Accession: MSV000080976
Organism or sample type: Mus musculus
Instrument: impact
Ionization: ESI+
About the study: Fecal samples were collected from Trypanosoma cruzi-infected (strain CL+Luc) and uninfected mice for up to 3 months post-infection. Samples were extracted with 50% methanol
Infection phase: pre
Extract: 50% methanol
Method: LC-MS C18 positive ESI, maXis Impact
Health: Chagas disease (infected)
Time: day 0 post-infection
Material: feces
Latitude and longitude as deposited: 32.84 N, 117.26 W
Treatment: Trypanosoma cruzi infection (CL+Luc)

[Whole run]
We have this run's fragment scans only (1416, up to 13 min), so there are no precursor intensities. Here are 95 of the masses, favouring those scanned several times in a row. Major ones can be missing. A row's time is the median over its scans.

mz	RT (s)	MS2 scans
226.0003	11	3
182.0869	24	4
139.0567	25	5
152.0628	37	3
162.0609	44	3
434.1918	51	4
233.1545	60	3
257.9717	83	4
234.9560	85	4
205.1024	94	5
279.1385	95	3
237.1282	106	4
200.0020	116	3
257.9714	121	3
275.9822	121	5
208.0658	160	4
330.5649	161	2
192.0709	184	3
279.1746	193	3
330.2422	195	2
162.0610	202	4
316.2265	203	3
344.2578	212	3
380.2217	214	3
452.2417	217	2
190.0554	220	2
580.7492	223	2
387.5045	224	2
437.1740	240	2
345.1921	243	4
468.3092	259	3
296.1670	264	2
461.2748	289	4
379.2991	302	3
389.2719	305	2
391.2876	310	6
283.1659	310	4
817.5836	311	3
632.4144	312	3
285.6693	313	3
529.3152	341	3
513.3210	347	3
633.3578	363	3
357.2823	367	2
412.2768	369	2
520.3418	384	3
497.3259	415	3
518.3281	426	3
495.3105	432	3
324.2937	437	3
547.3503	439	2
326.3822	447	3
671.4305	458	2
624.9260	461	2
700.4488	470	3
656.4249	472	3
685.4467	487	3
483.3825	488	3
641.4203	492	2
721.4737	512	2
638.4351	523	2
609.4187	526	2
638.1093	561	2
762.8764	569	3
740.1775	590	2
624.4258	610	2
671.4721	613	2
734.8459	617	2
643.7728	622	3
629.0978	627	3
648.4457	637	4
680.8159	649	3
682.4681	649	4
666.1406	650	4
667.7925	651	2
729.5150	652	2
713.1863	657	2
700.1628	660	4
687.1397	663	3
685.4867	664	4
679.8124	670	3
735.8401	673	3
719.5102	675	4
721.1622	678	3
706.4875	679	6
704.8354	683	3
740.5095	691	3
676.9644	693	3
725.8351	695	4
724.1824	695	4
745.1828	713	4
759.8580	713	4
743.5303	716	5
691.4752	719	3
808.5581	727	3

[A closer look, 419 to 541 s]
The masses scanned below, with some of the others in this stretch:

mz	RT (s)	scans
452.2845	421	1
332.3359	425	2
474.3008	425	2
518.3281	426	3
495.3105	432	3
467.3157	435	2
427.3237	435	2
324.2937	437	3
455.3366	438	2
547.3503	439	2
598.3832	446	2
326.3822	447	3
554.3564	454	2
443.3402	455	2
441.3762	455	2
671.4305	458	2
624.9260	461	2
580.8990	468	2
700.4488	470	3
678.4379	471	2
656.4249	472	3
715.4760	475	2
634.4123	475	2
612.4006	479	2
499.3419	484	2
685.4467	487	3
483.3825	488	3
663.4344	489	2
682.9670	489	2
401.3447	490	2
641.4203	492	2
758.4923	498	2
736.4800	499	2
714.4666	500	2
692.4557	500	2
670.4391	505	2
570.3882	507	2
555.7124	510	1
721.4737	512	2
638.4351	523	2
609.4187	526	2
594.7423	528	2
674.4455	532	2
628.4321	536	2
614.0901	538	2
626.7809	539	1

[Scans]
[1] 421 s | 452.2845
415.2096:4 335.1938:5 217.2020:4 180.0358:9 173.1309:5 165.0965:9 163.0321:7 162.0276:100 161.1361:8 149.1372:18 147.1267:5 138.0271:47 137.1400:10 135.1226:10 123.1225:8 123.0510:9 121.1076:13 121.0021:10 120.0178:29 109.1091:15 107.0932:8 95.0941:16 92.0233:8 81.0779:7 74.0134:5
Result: Best ion formula, uncertain: C25H42NO4S+. This scan alone may not settle the call. Some main peaks are unassigned, so the spectrum may be mixed.

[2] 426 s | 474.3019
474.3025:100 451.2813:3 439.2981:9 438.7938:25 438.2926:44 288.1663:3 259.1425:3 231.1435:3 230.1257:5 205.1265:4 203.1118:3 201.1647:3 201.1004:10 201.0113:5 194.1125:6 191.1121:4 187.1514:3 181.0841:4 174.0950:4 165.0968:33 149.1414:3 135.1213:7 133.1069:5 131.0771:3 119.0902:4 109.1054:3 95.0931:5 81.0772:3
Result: Low-mass fragments fit 149.1414 C5H17N4O+. Formula: undetermined. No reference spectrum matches.

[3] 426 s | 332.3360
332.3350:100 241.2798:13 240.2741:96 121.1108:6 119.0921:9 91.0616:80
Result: The ion is C23H42N+. This scan alone may not settle the call. Some main peaks are unassigned, so the spectrum may be mixed.

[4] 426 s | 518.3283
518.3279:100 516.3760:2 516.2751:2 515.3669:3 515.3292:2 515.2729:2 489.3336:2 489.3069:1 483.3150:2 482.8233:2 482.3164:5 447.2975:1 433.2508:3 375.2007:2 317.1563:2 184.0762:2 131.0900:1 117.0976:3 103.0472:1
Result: Best ion formula, uncertain: C26H49NO7P+. This scan alone may not settle the call.

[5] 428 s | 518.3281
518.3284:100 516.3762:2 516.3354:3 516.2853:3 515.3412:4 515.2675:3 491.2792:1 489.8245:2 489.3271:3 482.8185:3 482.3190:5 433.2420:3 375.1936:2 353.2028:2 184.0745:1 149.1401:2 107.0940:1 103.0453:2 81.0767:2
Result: Best ion formula, uncertain: C26H49NO7P+. This scan alone may not settle the call.

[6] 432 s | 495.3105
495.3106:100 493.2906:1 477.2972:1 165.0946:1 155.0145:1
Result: Best ion formula, uncertain: C26H43N2O7+. This scan alone may not settle the call.

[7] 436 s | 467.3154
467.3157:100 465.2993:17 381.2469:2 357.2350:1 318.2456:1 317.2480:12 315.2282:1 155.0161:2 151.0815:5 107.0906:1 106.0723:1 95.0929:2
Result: Best ion formula, uncertain: C28H44NaO4+. This scan alone may not settle the call.

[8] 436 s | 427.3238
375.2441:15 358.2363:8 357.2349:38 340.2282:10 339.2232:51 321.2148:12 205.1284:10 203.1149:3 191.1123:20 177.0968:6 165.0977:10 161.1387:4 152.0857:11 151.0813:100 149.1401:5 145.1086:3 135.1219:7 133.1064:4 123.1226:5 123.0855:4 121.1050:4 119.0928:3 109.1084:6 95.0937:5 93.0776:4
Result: Best ion formula, uncertain: C28H43O3+. Some main peaks are unassigned, so the spectrum may be mixed.

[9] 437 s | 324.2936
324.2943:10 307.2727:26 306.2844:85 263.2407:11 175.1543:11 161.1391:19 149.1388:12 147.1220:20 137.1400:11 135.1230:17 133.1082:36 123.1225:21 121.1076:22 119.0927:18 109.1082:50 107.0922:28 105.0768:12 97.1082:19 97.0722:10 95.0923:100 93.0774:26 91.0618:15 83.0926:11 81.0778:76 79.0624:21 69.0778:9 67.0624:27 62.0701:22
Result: Best ion formula, uncertain: C20H38NO2+. This scan alone may not settle the call. Some main peaks are unassigned, so the spectrum may be mixed.

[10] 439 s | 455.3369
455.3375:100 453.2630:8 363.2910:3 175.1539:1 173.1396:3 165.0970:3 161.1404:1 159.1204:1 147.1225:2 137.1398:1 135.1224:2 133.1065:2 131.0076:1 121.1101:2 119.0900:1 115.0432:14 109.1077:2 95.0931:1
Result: Best ion formula, uncertain: C24H48NaO6+.

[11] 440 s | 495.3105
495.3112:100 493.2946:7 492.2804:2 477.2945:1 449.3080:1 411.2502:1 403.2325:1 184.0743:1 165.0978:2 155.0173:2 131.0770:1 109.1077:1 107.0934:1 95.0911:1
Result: The ion is C24H48O8P+. This scan alone may not settle the call.

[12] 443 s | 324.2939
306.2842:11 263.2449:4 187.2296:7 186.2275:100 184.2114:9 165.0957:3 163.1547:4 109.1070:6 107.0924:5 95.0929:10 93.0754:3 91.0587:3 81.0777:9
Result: The ion is C20H38NO2+. Some main peaks are unassigned, so the spectrum may be mixed.

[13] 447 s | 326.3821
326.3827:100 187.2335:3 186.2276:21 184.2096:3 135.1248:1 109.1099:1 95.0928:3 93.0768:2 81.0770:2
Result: [M]+ of C22H48N; a weak lead is Didecyl-dimethylammonium, CCCCCCCCCC[N+](C)(C)CCCCCCCCCC or something close to it.

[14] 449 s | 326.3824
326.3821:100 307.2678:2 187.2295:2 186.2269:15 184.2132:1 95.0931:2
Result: Best ion formula, uncertain: C22H48N+. This scan alone may not settle the call.

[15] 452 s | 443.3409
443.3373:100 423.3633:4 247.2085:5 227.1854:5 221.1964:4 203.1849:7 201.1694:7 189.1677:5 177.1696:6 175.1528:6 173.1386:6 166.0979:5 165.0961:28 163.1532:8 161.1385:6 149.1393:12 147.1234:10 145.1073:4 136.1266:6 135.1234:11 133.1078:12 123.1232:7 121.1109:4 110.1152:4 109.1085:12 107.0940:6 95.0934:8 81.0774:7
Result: Low-mass fragments fit 149.1393 C5H17N4O+, 147.1234 C5H15N4O+. Formula: undetermined. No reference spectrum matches.

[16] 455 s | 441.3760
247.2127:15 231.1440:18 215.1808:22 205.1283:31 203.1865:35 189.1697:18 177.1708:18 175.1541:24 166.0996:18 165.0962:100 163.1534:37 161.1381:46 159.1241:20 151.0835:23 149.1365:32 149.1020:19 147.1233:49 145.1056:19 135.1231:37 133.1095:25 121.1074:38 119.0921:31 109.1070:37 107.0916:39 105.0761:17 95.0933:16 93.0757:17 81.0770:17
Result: Best ion formula, uncertain: C30H49O2+. Some main peaks are unassigned, so the spectrum may be mixed.

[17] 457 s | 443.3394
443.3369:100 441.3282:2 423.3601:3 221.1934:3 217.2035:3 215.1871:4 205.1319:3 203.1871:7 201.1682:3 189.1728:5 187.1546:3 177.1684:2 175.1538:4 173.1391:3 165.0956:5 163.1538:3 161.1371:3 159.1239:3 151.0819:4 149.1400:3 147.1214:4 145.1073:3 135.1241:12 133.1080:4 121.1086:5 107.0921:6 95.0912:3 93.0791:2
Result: Low-mass fragments fit 159.1239 C6H15N4O+, 149.1400 C5H17N4O+. Formula: undetermined. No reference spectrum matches.

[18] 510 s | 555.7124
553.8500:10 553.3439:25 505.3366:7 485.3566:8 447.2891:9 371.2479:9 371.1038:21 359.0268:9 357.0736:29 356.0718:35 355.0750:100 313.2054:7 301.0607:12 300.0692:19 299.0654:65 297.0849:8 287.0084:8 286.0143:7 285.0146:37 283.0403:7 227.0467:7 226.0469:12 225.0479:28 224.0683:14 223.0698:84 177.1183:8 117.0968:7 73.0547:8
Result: Likely siloxane background ion.

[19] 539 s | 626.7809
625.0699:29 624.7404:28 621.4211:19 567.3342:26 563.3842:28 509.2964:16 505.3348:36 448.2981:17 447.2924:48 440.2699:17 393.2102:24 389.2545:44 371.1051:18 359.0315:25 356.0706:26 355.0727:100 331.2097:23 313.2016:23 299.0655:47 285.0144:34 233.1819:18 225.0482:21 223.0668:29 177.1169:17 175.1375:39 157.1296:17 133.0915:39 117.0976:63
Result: Likely siloxane background ion.

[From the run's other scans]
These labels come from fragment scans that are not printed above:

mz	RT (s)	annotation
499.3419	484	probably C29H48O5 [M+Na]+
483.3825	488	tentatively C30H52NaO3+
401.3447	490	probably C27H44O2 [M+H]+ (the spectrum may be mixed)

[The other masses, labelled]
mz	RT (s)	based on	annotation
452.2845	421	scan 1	tentatively C25H42NO4S+ (the spectrum may be mixed)
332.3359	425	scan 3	probably C23H42N+ (the spectrum may be mixed)
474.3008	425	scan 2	unlabelled
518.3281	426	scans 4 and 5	tentatively C26H49NO7P+
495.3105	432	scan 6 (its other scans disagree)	tentatively C26H43N2O7+
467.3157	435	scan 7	tentatively C28H44NaO4+
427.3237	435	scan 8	tentatively C28H43O3+ (the spectrum may be mixed)
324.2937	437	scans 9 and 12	tentatively C20H38NO2+ (the spectrum may be mixed)
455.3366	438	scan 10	tentatively C24H48NaO6+
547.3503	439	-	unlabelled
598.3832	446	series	likely a PEG-type polymer or detergent, in a series 44.026 Da apart in neutral mass
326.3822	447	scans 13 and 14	tentatively Didecyl-dimethylammonium or an isomer, C22H48N [M]+, usually a lab contaminant
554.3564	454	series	likely a PEG-type polymer or detergent, in a series 44.026 Da apart in neutral mass
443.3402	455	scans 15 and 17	unlabelled
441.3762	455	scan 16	tentatively C30H49O2+ (the spectrum may be mixed)
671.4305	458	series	likely a PEG-type polymer or detergent, in a series 44.026 Da apart in neutral mass
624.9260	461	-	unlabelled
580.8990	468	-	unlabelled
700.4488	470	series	likely a PEG-type polymer or detergent, in a series 44.026 Da apart in neutral mass
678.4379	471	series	likely a PEG-type polymer or detergent, in a series 44.026 Da apart in neutral mass
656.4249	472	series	likely a PEG-type polymer or detergent, in a series 44.026 Da apart in neutral mass
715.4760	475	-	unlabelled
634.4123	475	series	likely a PEG-type polymer or detergent, in a series 44.026 Da apart in neutral mass
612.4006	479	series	likely a PEG-type polymer or detergent, in a series 44.026 Da apart in neutral mass
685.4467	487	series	likely a PEG-type polymer or detergent, in a series 44.026 Da apart in neutral mass
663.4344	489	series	likely a PEG-type polymer or detergent, in a series 44.026 Da apart in neutral mass
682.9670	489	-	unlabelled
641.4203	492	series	likely a PEG-type polymer or detergent, in a series 44.026 Da apart in neutral mass
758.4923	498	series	likely a PEG-type polymer or detergent, in a series 44.026 Da apart in neutral mass
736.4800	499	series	likely a PEG-type polymer or detergent, in a series 44.026 Da apart in neutral mass
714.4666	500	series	likely a PEG-type polymer or detergent, in a series 44.026 Da apart in neutral mass
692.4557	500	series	likely a PEG-type polymer or detergent, in a series 44.026 Da apart in neutral mass
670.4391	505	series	likely a PEG-type polymer or detergent, in a series 44.026 Da apart in neutral mass
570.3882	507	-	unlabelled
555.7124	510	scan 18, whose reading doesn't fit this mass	unlabelled
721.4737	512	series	likely a PEG-type polymer or detergent, in a series 44.026 Da apart in neutral mass
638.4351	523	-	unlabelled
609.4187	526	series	likely a PEG-type polymer or detergent, in a series 44.026 Da apart in neutral mass
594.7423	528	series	likely a PEG-type polymer or detergent, in a series 44.026 Da apart in neutral mass
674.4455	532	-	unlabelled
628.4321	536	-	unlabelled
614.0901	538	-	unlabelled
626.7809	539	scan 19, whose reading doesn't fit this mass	unlabelled